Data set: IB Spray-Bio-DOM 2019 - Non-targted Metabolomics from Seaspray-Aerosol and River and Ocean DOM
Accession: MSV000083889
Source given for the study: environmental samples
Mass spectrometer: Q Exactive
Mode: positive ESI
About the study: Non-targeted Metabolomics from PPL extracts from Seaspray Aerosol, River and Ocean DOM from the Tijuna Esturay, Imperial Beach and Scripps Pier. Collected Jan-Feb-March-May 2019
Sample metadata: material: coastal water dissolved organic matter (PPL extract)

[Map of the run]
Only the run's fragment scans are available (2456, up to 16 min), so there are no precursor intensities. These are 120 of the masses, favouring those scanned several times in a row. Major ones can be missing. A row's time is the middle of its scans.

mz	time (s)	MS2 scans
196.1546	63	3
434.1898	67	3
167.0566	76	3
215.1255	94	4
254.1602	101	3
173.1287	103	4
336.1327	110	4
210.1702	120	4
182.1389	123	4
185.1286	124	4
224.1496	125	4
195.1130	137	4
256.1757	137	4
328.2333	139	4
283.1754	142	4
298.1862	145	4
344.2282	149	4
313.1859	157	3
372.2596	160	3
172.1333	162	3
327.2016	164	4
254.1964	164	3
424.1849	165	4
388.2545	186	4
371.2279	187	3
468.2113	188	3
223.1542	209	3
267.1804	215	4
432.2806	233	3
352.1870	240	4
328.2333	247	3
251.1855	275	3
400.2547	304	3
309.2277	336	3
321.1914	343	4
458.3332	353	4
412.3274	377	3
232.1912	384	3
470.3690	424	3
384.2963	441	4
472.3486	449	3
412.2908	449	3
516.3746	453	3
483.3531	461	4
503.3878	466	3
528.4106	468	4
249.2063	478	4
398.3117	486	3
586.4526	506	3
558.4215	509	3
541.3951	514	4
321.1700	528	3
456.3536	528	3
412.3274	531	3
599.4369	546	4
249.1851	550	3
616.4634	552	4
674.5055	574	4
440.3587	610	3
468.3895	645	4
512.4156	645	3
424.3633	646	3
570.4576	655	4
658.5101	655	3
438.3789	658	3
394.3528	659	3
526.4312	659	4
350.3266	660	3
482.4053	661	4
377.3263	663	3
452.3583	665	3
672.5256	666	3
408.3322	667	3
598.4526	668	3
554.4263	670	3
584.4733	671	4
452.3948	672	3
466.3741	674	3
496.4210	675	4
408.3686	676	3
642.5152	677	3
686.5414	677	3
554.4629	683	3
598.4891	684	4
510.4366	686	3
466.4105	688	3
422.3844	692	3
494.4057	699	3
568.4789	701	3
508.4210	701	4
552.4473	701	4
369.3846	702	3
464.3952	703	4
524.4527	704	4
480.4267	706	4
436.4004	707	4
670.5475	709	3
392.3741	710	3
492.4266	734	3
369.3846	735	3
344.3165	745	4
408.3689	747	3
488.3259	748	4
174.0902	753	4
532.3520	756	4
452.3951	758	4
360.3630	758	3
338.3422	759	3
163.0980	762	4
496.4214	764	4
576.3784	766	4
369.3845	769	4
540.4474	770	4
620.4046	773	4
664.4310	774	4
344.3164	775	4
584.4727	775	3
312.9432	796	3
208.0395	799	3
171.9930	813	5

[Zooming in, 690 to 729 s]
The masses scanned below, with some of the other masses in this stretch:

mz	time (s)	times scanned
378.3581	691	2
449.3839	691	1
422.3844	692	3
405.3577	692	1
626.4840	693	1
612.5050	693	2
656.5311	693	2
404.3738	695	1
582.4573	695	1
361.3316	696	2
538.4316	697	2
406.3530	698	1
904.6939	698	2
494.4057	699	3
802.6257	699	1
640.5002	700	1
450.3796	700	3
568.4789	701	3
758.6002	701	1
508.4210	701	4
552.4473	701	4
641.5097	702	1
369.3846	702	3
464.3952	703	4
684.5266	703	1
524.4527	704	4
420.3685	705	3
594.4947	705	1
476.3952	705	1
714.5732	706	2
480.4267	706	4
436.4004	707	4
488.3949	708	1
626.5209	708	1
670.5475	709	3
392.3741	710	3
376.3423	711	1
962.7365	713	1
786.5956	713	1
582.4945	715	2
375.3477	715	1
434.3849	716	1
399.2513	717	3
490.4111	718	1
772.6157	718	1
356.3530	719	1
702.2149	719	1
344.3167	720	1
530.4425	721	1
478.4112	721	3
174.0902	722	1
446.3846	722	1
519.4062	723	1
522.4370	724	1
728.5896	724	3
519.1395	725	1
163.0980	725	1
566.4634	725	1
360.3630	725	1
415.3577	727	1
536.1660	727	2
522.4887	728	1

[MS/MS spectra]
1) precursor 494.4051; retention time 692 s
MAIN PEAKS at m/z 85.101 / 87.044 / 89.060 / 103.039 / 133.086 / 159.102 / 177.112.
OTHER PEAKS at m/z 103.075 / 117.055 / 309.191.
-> Ion C26H56NO7+, likely [M+NH4]+ of C26H52O7; structure open. (p = 0.99).
Fragment ions:
309.191: C14H29O7+
159.102: C8H15O3+
117.055: C5H9O3+
103.075: C5H11O2+
103.039: C4H7O3+
87.044: C4H7O2+
85.101: C6H13+

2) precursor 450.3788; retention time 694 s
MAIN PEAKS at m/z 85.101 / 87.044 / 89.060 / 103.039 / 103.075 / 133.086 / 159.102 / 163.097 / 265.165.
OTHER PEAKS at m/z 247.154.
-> Ion C24H52NO6+, likely [M+NH4]+ of C24H48O6; structure open. (p = 0.97).
Fragment ions:
265.165: C12H25O6+
247.154: C12H23O5+
163.097: C7H15O4+
159.102: C8H15O3+
103.075: C5H11O2+
103.039: C4H7O3+
87.044: C4H7O2+
85.101: C6H13+

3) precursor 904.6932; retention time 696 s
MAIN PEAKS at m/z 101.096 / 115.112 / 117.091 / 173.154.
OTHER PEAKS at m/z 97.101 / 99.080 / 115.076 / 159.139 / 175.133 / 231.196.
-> Ion formula probably C46H98NO15+. (p = 0.66). Class: Organooxygen compounds.
Fragment ions:
231.196: C13H27O3+
175.133: C9H19O3+
173.154: C10H21O2+
159.139: C9H19O2+
117.091: C6H13O2+
115.112: C7H15O+
115.076: C6H11O2+
101.096: C6H13O+
99.080: C6H11O+
97.101: C7H13+
Chance of each structure for C46H94O15 [M+NH4]+:
CCCCOCC(C)OCC(C)OCC(C)OCC(C)OCC(C)OCC(C)OCC(C)OCC(C)OCC(C)OCC(C)OCC(C)OCC(C)OCC(C)OCC(C)O (0.43)
CCCCOC(C)COC(C)COC(C)COC(C)COC(C)COC(C)COC(C)COC(C)COC(C)COC(C)COC(C)COC(C)COC(C)COC(C)CO (0.09)
none of these (0.48)

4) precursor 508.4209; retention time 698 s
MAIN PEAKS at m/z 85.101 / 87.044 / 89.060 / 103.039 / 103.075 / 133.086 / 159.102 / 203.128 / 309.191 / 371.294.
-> Ion C27H58NO7+, likely [M+NH4]+ of C27H54O7; structure open. (p = 0.97).
Fragment ions:
309.191: C14H29O7+
203.128: C10H19O4+
159.102: C8H15O3+
103.075: C5H11O2+
103.039: C4H7O3+
87.044: C4H7O2+
85.101: C6H13+

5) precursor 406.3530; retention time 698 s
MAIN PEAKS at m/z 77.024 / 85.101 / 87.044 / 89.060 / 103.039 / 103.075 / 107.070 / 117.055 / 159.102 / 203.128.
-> Ion C22H48NO5+, likely [M+NH4]+ of C22H44O5; structure open. (p = 0.99).
Fragment ions:
203.128: C10H19O4+
159.102: C8H15O3+
117.055: C5H9O3+
107.070: C4H11O3+
103.075: C5H11O2+
103.039: C4H7O3+
87.044: C4H7O2+
85.101: C6H13+
77.024: C2H5O3+

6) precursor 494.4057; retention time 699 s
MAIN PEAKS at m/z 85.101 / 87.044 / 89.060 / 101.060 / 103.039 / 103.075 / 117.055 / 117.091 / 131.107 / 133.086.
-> Ion C26H56NO7+, likely [M+NH4]+ of C26H52O7; structure open. This scan alone may not settle the call. (p = 0.92).
Fragment ions:
131.107: C7H15O2+
117.091: C6H13O2+
117.055: C5H9O3+
103.075: C5H11O2+
103.039: C4H7O3+
101.060: C5H9O2+
87.044: C4H7O2+
85.101: C6H13+

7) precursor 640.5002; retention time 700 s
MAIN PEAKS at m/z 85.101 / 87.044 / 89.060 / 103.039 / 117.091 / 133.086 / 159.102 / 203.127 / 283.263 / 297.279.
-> Ion C33H70NO10+, likely [M+NH4]+ of C33H66O10; structure open. (p = 0.99).
Fragment ions:
297.279: C19H37O2+
283.263: C18H35O2+
203.127: C10H19O4+
159.102: C8H15O3+
117.091: C6H13O2+
103.039: C4H7O3+
89.060: C4H9O2+
87.044: C4H7O2+
85.101: C6H13+

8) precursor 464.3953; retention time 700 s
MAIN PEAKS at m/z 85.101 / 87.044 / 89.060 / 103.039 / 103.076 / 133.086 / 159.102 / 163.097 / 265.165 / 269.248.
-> Ion C25H54NO6+, likely [M+NH4]+ of C25H50O6; structure open. (p = 0.96).
Fragment ions:
265.165: C12H25O6+
163.097: C7H15O4+
159.102: C8H15O3+
103.076: C5H11O2+
103.039: C4H7O3+
87.044: C4H7O2+
85.101: C6H13+
Chance of each structure for C25H50O6 [M+NH4]+:
CCCCCCCCCCCCCOCCOCCOCCOCC(=O)OCCCC (in silico) (0.10)
none of these (0.90)

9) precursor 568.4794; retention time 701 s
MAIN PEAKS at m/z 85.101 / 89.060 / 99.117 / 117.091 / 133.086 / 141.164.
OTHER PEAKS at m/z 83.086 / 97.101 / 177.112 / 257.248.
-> Tentatively CCCCCCCCCCCCOCC(C)OCC(C)OCC(C)OCC(C)OCCOCCOCCO or a related isomer (C30H62O8, [M+NH4]+). (p = 0.51). Class: Organooxygen compounds.
Fragment ions:
257.248: C16H33O2+
141.164: C10H21+
117.091: C6H13O2+
99.117: C7H15+
97.101: C7H13+
85.101: C6H13+
83.086: C6H11+

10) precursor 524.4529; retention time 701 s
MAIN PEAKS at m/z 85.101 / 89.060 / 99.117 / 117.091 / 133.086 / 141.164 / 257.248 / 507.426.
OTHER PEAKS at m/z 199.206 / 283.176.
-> Ion C28H62NO7+, likely [M+NH4]+ of C28H58O7; structure open. (p = 0.99). Class: Organooxygen compounds.
Fragment ions:
507.426: C28H59O7+ (NH3 lost)
283.176: C12H27O7+
257.248: C16H33O2+
199.206: C13H27O+
141.164: C10H21+
117.091: C6H13O2+
99.117: C7H15+
85.101: C6H13+
Chance of each structure for C28H58O7 [M+NH4]+:
CCCCCCCCCCOCC(C)OCC(C)OCC(C)OCC(C)OCC(C)OCC(C)O (in silico) (0.11)
CCCCCCCCCCCCCCCCOCCOCCOCCOCCOCCOCCO (0.05)
CCCCCCCCCCCCCOCC(C)OCC(C)OCC(C)OCCOCCOCCO (0.04)
none of these (0.80)

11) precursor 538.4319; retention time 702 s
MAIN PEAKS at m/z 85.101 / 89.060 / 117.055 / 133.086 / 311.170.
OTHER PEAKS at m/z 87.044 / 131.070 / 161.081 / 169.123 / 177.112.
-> Tentatively CCCCCCCCCCCCCCCOCCOCCOCCOCCOCCOCC(=O)OC or a related isomer (C28H56O8, [M+NH4]+). (p = 0.52). Class: Carboxylic acids and derivatives.
Fragment ions:
311.170: C13H27O8+
169.123: C10H17O2+
161.081: C7H13O4+
131.070: C6H11O3+
117.055: C5H9O3+
87.044: C4H7O2+
85.101: C6H13+
Chance of each structure for C28H56O8 [M+NH4]+:
CCCCCCCCCCCCCCCOCCOCCOCCOCCOCCOCC(=O)OC (0.39)
none of these (0.61)

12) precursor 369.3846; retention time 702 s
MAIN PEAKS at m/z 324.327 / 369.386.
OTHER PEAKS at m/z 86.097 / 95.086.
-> [M+H]+ of C23H48N2O; probably Stearamidopropyl dimethylamine, CCCCCCCCCCCCCCCCCC(=O)NCCCN(C)C or a near isomer. (p = 0.81). Class: Fatty Acyls.
Fragment ions:
369.386: C23H49N2O+ (precursor)
324.327: C21H42NO+ (C2H7N lost)

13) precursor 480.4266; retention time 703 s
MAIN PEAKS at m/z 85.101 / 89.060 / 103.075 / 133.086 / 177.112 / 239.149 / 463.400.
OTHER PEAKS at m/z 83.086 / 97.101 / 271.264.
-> Tentatively 2-[2-[2-[2-(2-hexadecoxyethoxy)ethoxy]ethoxy]ethoxy]ethanol, CCCCCCCCCCCCCCCCOCCOCCOCCOCCOCCO or a related isomer (C26H54O6, [M+NH4]+). (p = 0.52). Class: Organooxygen compounds.
Fragment ions:
463.400: C26H55O6+ (NH3 lost)
239.149: C10H23O6+
103.075: C5H11O2+
97.101: C7H13+
85.101: C6H13+
83.086: C6H11+
Chance of each structure for C26H54O6 [M+NH4]+:
2-[2-[2-[2-(2-hexadecoxyethoxy)ethoxy]ethoxy]ethoxy]ethanol, CCCCCCCCCCCCCCCCOCCOCCOCCOCCOCCO (0.34)
none of these (0.66)

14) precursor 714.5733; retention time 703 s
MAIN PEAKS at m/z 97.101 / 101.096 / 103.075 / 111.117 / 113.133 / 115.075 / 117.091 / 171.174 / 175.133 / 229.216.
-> Ion C37H80NO11+, likely [M+NH4]+ of C37H76O11; structure open. (p = 0.90). Class: Organooxygen compounds.
Fragment ions:
229.216: C14H29O2+
175.133: C9H19O3+
171.174: C11H23O+
117.091: C6H13O2+
115.075: C6H11O2+
113.133: C8H17+
111.117: C8H15+
103.075: C5H11O2+
101.096: C6H13O+
97.101: C7H13+

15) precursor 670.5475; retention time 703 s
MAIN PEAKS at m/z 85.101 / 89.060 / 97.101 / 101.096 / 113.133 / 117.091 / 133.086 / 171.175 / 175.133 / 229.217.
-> Ion C35H76NO10+, likely [M+NH4]+ of C35H72O10; structure open. (p = 0.98). Class: Organooxygen compounds.
Fragment ions:
229.217: C14H29O2+
175.133: C9H19O3+
171.175: C11H23O+
117.091: C6H13O2+
113.133: C8H17+
101.096: C6H13O+
97.101: C7H13+
85.101: C6H13+

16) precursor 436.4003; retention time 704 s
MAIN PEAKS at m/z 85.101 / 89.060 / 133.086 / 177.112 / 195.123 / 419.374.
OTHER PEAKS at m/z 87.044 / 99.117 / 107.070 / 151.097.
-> [M+NH4]+ of C24H50O5; probably 2-[2-[2-(2-hexadecoxyethoxy)ethoxy]ethoxy]ethanol, CCCCCCCCCCCCCCCCOCCOCCOCCOCCO or a near isomer. (p = 0.72). Class: Organooxygen compounds.
Fragment ions:
419.374: C24H51O5+ (NH3 lost)
195.123: C8H19O5+
151.097: C6H15O4+
107.070: C4H11O3+
99.117: C7H15+
87.044: C4H7O2+
85.101: C6H13+

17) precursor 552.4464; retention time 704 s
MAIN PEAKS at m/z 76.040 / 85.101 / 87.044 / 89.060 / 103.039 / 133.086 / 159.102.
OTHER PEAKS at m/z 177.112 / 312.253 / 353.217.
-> Ion C29H62NO8+, likely [M+NH4]+ of C29H58O8; structure open. (p = 0.98).
Fragment ions:
353.217: C16H33O8+
159.102: C8H15O3+
103.039: C4H7O3+
87.044: C4H7O2+
85.101: C6H13+

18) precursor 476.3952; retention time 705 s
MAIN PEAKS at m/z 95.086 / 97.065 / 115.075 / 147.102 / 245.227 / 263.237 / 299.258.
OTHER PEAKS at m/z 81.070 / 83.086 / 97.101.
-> Ion C26H54NO6+, likely [M+NH4]+ of C26H50O6; structure open. (p = 0.95). Class: Fatty Acyls.
Fragment ions:
299.258: C18H35O3+
245.227: C18H29+
147.102: C7H15O3+
115.075: C6H11O2+
97.101: C7H13+
97.065: C6H9O+
95.086: C7H11+
83.086: C6H11+
81.070: C6H9+

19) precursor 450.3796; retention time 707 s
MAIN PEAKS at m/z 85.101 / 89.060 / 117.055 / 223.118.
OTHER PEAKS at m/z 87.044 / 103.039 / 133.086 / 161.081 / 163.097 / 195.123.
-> [M+NH4]+ of C24H48O6; probably methyl 2-[2-[2-(2-pentadecoxyethoxy)ethoxy]ethoxy]acetate, CCCCCCCCCCCCCCCOCCOCCOCCOCC(=O)OC or a near isomer. (p = 0.72). Class: Carboxylic acids and derivatives.
Fragment ions:
223.118: C9H19O6+
195.123: C8H19O5+
163.097: C7H15O4+
117.055: C5H9O3+
87.044: C4H7O2+
85.101: C6H13+

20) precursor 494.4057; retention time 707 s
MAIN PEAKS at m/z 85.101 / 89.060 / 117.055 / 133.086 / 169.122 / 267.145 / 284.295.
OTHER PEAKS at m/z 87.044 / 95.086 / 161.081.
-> Tentatively CCCCCCCCCCCCCCCOCCOCCOCCOCCOCC(=O)OC or a related isomer (C26H52O7, [M+NH4]+). This scan alone may not settle the call. (p = 0.57).
Fragment ions:
284.295: C18H38NO+
267.145: C11H23O7+
169.122: C10H17O2+
161.081: C7H13O4+
117.055: C5H9O3+
95.086: C7H11+
87.044: C4H7O2+
85.101: C6H13+

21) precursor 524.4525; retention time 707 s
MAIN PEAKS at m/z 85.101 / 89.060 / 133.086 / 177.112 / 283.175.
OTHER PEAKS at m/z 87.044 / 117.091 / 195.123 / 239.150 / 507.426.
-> Tentatively CCCCCCCCCCCCCCCCOCCOCCOCCOCCOCCOCCO or a related isomer (C28H58O7, [M+NH4]+). (p = 0.55). Class: Organooxygen compounds.
Fragment ions:
507.426: C28H59O7+ (NH3 lost)
283.175: C12H27O7+
117.091: C6H13O2+
87.044: C4H7O2+
85.101: C6H13+

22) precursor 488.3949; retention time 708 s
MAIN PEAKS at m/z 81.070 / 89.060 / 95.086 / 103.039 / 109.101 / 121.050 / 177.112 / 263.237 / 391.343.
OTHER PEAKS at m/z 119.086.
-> Ion formula probably C27H54NO6+. (p = 0.72).
Fragment ions:
391.343: C22H47O5+ (C5H7NO lost)
263.237: C18H31O+
121.050: C4H9O4+
119.086: C9H11+
109.101: C8H13+
103.039: C4H7O3+
95.086: C7H11+
81.070: C6H9+

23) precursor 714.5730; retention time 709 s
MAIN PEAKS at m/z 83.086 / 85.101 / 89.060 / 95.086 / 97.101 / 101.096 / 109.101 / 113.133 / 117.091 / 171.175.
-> Ion C37H80NO11+, likely [M+NH4]+ of C37H76O11; structure open. (p = 0.87). Class: Organooxygen compounds.
Fragment ions:
171.175: C11H23O+
117.091: C6H13O2+
113.133: C8H17+
109.101: C8H13+
101.096: C6H13O+
97.101: C7H13+
95.086: C7H11+
85.101: C6H13+
83.086: C6H11+

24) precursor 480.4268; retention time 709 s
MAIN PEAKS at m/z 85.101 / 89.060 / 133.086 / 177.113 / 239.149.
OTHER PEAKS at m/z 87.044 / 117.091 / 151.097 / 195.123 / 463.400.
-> Tentatively 2-[2-[2-[2-(2-hexadecoxyethoxy)ethoxy]ethoxy]ethoxy]ethanol, CCCCCCCCCCCCCCCCOCCOCCOCCOCCOCCO or a related isomer (C26H54O6, [M+NH4]+). (p = 0.52). Class: Organooxygen compounds.
Fragment ions:
463.400: C26H55O6+ (NH3 lost)
239.149: C10H23O6+
195.123: C8H19O5+
151.097: C6H15O4+
117.091: C6H13O2+
87.044: C4H7O2+
85.101: C6H13+
Chance of each structure for C26H54O6 [M+NH4]+:
2-[2-[2-[2-(2-hexadecoxyethoxy)ethoxy]ethoxy]ethoxy]ethanol, CCCCCCCCCCCCCCCCOCCOCCOCCOCCOCCO (0.34)
none of these (0.66)

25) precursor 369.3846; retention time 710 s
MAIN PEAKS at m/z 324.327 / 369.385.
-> [M+H]+ of C23H48N2O; probably Stearamidopropyl dimethylamine, CCCCCCCCCCCCCCCCCC(=O)NCCCN(C)C or a near isomer. (p = 0.81). Class: Fatty Acyls.
Fragment ions:
369.385: C23H49N2O+ (precursor)
324.327: C21H42NO+ (C2H7N lost)

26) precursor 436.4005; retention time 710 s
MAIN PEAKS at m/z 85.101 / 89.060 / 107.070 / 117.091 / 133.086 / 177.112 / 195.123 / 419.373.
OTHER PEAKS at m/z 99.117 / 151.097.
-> [M+NH4]+ of C24H50O5; probably 2-[2-[2-(2-hexadecoxyethoxy)ethoxy]ethoxy]ethanol, CCCCCCCCCCCCCCCCOCCOCCOCCOCCO or a near isomer. (p = 0.71). Class: Organooxygen compounds.
Fragment ions:
419.373: C24H51O5+ (NH3 lost)
195.123: C8H19O5+
151.097: C6H15O4+
117.091: C6H13O2+
107.070: C4H11O3+
99.117: C7H15+
85.101: C6H13+

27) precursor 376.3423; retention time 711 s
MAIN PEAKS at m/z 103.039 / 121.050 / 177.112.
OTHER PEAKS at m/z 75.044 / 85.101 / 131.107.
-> Ion formula probably C21H46NO4+. (p = 0.86).
Fragment ions:
131.107: C7H15O2+
121.050: C4H9O4+
103.039: C4H7O3+
85.101: C6H13+

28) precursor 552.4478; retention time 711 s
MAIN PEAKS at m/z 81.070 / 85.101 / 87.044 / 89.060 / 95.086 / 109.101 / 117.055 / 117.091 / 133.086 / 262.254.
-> The ion is C29H62NO8+. This scan alone may not settle the call. (p = 0.92).
Fragment ions:
262.254: C18H32N+
117.091: C6H13O2+
117.055: C5H9O3+
109.101: C8H13+
95.086: C7H11+
87.044: C4H7O2+
85.101: C6H13+
81.070: C6H9+

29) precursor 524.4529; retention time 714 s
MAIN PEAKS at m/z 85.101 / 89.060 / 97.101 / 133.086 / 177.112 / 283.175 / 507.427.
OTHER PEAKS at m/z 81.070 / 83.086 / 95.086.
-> Tentatively CCCCCCCCCCCCCCCCOCCOCCOCCOCCOCCOCCO or a related isomer (C28H58O7, [M+NH4]+). (p = 0.55). Class: Organooxygen compounds.
Fragment ions:
507.427: C28H59O7+ (NH3 lost)
283.175: C12H27O7+
97.101: C7H13+
95.086: C7H11+
85.101: C6H13+
83.086: C6H11+
81.070: C6H9+

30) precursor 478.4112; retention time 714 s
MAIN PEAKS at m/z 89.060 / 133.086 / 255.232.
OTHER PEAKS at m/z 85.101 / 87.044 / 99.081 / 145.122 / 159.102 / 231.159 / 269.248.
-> Ion C26H56NO6+, likely [M+NH4]+ of C26H52O6; structure open. (p = 0.73).
Fragment ions:
255.232: C16H31O2+
231.159: C12H23O4+
159.102: C8H15O3+
145.122: C8H17O2+
99.081: C6H11O+
87.044: C4H7O2+
85.101: C6H13+

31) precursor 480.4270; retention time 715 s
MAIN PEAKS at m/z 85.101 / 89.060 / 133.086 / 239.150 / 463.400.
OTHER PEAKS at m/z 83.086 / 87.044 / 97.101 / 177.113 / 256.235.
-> Tentatively 2-[2-[2-[2-(2-hexadecoxyethoxy)ethoxy]ethoxy]ethoxy]ethanol, CCCCCCCCCCCCCCCCOCCOCCOCCOCCOCCO or a related isomer (C26H54O6, [M+NH4]+). (p = 0.67). Class: Organooxygen compounds.
Fragment ions:
463.400: C26H55O6+ (NH3 lost)
239.150: C10H23O6+
97.101: C7H13+
87.044: C4H7O2+
85.101: C6H13+
83.086: C6H11+

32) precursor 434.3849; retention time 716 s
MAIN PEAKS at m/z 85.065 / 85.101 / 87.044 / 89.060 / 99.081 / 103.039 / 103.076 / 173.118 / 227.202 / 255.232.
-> Ion formula probably C24H52NO5+. This ion alone may not settle the call. (p = 0.57).
Fragment ions:
227.202: C14H27O2+
173.118: C9H17O3+
103.076: C5H11O2+
103.039: C4H7O3+
99.081: C6H11O+
87.044: C4H7O2+
85.101: C6H13+
85.065: C5H9O+

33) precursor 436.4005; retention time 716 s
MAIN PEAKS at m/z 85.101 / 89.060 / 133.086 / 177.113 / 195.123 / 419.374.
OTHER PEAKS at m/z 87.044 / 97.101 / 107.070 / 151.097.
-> [M+NH4]+ of C24H50O5; probably 2-[2-[2-(2-hexadecoxyethoxy)ethoxy]ethoxy]ethanol, CCCCCCCCCCCCCCCCOCCOCCOCCOCCO or a near isomer. (p = 0.72). Class: Organooxygen compounds.
Fragment ions:
419.374: C24H51O5+ (NH3 lost)
195.123: C8H19O5+
151.097: C6H15O4+
107.070: C4H11O3+
97.101: C7H13+
87.044: C4H7O2+
85.101: C6H13+

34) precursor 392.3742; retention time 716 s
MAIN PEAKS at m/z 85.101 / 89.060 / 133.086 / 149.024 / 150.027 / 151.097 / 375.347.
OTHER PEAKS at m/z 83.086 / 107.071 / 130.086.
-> [M+NH4]+ of C22H46O4; probably 2-[2-(2-hexadecoxyethoxy)ethoxy]ethanol, CCCCCCCCCCCCCCCCOCCOCCOCCO or a near isomer. (p = 0.71). Class: Organooxygen compounds.
Fragment ions:
375.347: C22H47O4+ (NH3 lost)
151.097: C6H15O4+
107.071: C4H11O3+
85.101: C6H13+

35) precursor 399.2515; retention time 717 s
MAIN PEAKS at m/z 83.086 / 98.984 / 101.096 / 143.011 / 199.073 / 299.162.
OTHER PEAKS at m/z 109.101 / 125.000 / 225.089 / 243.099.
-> Level 3: C18H39O7P | [M+H]+ | Tri(butoxyethyl)phosphate or isomer | CCCCOCCOP(=O)(OCCOCCCC)OCCOCCCC. Belongs to Organic acids and derivatives / Organic phosphoric acids and derivatives.
Fragment ions:
299.162: C12H28O6P+
243.099: C8H20O6P+
225.089: C8H18O5P+
199.073: C6H16O5P+
143.011: C2H8O5P+
125.000: C2H6O4P+
101.096: C6H13O+
98.984: H4O4P+
83.086: C6H11+

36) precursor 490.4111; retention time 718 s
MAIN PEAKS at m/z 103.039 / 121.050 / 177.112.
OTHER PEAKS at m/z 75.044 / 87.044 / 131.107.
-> Ion formula probably C27H56NO6+. (p = 0.53).
Fragment ions:
131.107: C7H15O2+
121.050: C4H9O4+
103.039: C4H7O3+

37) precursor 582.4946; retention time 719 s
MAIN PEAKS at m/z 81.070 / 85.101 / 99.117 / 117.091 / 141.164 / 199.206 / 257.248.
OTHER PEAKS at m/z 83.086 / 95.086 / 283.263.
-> Ion C31H68NO8+, likely [M+NH4]+ of C31H64O8; structure open. (p = 0.95). Class: Organooxygen compounds.
Fragment ions:
283.263: C18H35O2+
257.248: C16H33O2+
199.206: C13H27O+
141.164: C10H21+
117.091: C6H13O2+
99.117: C7H15+
95.086: C7H11+
85.101: C6H13+
83.086: C6H11+
81.070: C6H9+
Chance of each structure for C31H64O8 [M+NH4]+:
CCCCCCCCCCOCC(C)OCC(C)OCC(C)OCC(C)OCC(C)OCC(C)OCC(C)O (in silico) (0.12)
none of these (0.88)

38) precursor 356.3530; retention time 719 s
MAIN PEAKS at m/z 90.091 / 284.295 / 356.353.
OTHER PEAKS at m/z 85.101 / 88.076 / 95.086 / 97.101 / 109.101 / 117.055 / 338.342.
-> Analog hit: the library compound | CCCCCCCCCCCCCCCCC(=O)OCC(C)(C)N | [M+H]+ | delta +14.0157 | +CH2. 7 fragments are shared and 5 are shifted. So [M+H]+ of C22H45NO2. Suggests one more CH2 (methylated form or homolog). Treat the relationship as a lead only.
Fragment ions:
356.353: C22H46NO2+ (precursor)
338.342: C22H44NO+ (H2O lost)
284.295: C18H38NO+ (C4H8O lost)
109.101: C8H13+
97.101: C7H13+
95.086: C7H11+
90.091: C4H12NO+
88.076: C4H10NO+
85.101: C6H13+

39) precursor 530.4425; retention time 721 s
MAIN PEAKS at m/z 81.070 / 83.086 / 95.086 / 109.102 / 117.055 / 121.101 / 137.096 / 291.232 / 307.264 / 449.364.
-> Ion C30H60NO6+, likely [M+NH4]+ of C30H56O6; structure open. (p = 0.97).
Fragment ions:
449.364: C28H49O4+
291.232: C19H31O2+
137.096: C9H13O+
121.101: C9H13+
117.055: C5H9O3+
109.102: C8H13+
95.086: C7H11+
83.086: C6H11+
81.070: C6H9+

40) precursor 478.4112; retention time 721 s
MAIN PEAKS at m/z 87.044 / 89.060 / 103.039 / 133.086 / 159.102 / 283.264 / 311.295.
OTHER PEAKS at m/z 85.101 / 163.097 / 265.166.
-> Ion C26H56NO6+, likely [M+NH4]+ of C26H52O6; structure open. (p = 0.93).
Fragment ions:
163.097: C7H15O4+
159.102: C8H15O3+
103.039: C4H7O3+
87.044: C4H7O2+
85.101: C6H13+

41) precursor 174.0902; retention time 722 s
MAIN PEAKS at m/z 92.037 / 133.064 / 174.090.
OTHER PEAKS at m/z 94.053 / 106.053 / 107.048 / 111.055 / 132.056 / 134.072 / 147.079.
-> Low-mass fragments fit 132.056 C7H6N3+.

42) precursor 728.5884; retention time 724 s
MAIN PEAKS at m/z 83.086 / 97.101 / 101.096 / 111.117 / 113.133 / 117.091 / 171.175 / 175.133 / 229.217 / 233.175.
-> Ion C38H82NO11+, likely [M+NH4]+ of C38H78O11; structure open. (p = 0.95). Class: Organooxygen compounds.
Fragment ions:
233.175: C12H25O4+
229.217: C14H29O2+
175.133: C9H19O3+
171.175: C11H23O+
117.091: C6H13O2+
113.133: C8H17+
111.117: C8H15+
101.096: C6H13O+
97.101: C7H13+
83.086: C6H11+
Chance of each structure for C38H78O11 [M+NH4]+:
CCCCCCCCOC(C)COC(C)COC(C)COC(C)COC(C)COC(C)COC(C)COC(C)COC(C)COC(C)CO (0.15)
CCCCCCCCOCC(C)OCC(C)OCC(C)OCC(C)OCC(C)OCC(C)OCC(C)OCC(C)OCC(C)OCC(C)O (in silico) (0.12)
none of these (0.73)

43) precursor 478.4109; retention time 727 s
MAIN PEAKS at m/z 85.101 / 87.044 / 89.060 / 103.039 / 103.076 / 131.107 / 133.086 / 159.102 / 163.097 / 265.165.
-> Ion C26H56NO6+, likely [M+NH4]+ of C26H52O6; structure open. (p = 0.95).
Fragment ions:
265.165: C12H25O6+
163.097: C7H15O4+
159.102: C8H15O3+
131.107: C7H15O2+
103.076: C5H11O2+
103.039: C4H7O3+
87.044: C4H7O2+
85.101: C6H13+

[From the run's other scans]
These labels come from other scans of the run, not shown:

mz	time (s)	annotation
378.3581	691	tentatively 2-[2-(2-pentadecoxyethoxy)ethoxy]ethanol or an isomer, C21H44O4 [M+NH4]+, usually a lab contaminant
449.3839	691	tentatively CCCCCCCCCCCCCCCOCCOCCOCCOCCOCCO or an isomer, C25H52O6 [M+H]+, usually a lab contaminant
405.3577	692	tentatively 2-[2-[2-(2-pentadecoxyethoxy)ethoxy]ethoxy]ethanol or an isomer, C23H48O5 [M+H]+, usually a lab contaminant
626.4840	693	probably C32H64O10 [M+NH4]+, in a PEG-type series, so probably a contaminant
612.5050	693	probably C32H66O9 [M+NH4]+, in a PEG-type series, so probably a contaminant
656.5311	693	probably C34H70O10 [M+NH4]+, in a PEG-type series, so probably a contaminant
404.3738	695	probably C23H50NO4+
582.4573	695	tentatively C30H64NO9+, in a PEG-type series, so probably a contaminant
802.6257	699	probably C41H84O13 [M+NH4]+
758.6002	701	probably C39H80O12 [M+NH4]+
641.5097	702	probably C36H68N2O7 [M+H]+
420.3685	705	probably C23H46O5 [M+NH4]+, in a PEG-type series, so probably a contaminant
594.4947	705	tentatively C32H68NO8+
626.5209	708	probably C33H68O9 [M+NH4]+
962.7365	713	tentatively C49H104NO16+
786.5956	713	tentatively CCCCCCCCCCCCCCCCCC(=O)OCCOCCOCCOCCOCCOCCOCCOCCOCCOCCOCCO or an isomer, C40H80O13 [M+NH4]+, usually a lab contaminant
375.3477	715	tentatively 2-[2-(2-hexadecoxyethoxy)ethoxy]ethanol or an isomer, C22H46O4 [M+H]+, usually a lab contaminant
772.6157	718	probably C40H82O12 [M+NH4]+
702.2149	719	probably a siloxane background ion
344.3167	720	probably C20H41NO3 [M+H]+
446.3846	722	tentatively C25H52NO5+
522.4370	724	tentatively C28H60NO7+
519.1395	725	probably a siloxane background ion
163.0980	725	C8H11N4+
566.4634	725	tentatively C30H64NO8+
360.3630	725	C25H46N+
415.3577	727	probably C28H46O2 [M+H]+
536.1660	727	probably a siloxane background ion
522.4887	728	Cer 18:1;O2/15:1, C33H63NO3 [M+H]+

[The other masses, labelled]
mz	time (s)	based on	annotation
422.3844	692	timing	probably [M+NH4]+ of the molecule that gives 405.3577 (C23H48O5), usually a lab contaminant
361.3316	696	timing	probably [M+H]+ of the molecule that gives 378.3581 (tentatively 2-[2-(2-pentadecoxyethoxy)ethoxy]ethanol or an isomer), usually a lab contaminant
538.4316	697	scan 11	tentatively CCCCCCCCCCCCCCCOCCOCCOCCOCCOCCOCC(=O)OC or an isomer, C28H56O8 [M+NH4]+, usually a lab contaminant
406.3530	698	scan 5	probably C22H44O5 [M+NH4]+, in a PEG-type series, so probably a contaminant
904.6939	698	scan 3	tentatively C46H98NO15+
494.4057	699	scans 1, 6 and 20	tentatively CCCCCCCCCCCCCCCOCCOCCOCCOCCOCC(=O)OC or an isomer, C26H52O7 [M+NH4]+, usually a lab contaminant
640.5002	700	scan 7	probably C33H66O10 [M+NH4]+
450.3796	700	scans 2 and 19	likely methyl 2-[2-[2-(2-pentadecoxyethoxy)ethoxy]ethoxy]acetate or an isomer, C24H48O6 [M+NH4]+, usually a lab contaminant
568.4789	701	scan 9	tentatively CCCCCCCCCCCCOCC(C)OCC(C)OCC(C)OCC(C)OCCOCCOCCO or an isomer, C30H62O8 [M+NH4]+, usually a lab contaminant
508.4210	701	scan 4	probably C27H54O7 [M+NH4]+, in a PEG-type series, so probably a contaminant
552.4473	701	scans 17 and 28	probably C29H58O8 [M+NH4]+, in a PEG-type series, so probably a contaminant
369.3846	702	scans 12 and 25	likely Stearamidopropyl dimethylamine or an isomer, C23H48N2O [M+H]+, usually a lab contaminant
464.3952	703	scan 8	probably C25H50O6 [M+NH4]+, in a PEG-type series, so probably a contaminant
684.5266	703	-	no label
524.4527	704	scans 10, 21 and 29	tentatively CCCCCCCCCCCCCCCCOCCOCCOCCOCCOCCOCCO or an isomer, C28H58O7 [M+NH4]+, usually a lab contaminant
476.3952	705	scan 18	probably C26H50O6 [M+NH4]+
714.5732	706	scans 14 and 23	probably C37H76O11 [M+NH4]+
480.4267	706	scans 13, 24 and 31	tentatively 2-[2-[2-[2-(2-hexadecoxyethoxy)ethoxy]ethoxy]ethoxy]ethanol or an isomer, C26H54O6 [M+NH4]+, usually a lab contaminant
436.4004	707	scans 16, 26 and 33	likely 2-[2-[2-(2-hexadecoxyethoxy)ethoxy]ethoxy]ethanol or an isomer, C24H50O5 [M+NH4]+, usually a lab contaminant
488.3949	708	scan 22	tentatively C27H54NO6+
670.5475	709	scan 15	probably C35H72O10 [M+NH4]+
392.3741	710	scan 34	likely 2-[2-(2-hexadecoxyethoxy)ethoxy]ethanol or an isomer, C22H46O4 [M+NH4]+, usually a lab contaminant
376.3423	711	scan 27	tentatively C21H46NO4+, in a PEG-type series, so probably a contaminant
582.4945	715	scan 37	probably C31H64O8 [M+NH4]+
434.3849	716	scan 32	tentatively C24H52NO5+
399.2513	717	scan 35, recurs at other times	tentatively Tri(butoxyethyl)phosphate or an isomer, C18H39O7P [M+H]+, usually a lab contaminant (perhaps background, or a peak's tail)
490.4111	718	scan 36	tentatively C27H56NO6+
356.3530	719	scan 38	probably C22H45NO2 [M+H]+
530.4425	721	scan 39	probably C30H56O6 [M+NH4]+
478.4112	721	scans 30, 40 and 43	probably C26H52O6 [M+NH4]+
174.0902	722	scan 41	no label
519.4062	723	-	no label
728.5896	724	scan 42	probably C38H78O11 [M+NH4]+

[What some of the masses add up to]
- At 691 s, 2 masses probably come from one molecule, tentatively 2-[2-(2-pentadecoxyethoxy)ethoxy]ethanol or an isomer (C21H44O4), usually a lab contaminant: 378.3581 [M+NH4]+ and 361.3316 [M+H]+.
- At 692 s, 2 masses probably come from one molecule, tentatively 2-[2-[2-(2-pentadecoxyethoxy)ethoxy]ethoxy]ethanol or an isomer (C23H48O5), usually a lab contaminant: 405.3577 [M+H]+ and 422.3844 [M+NH4]+.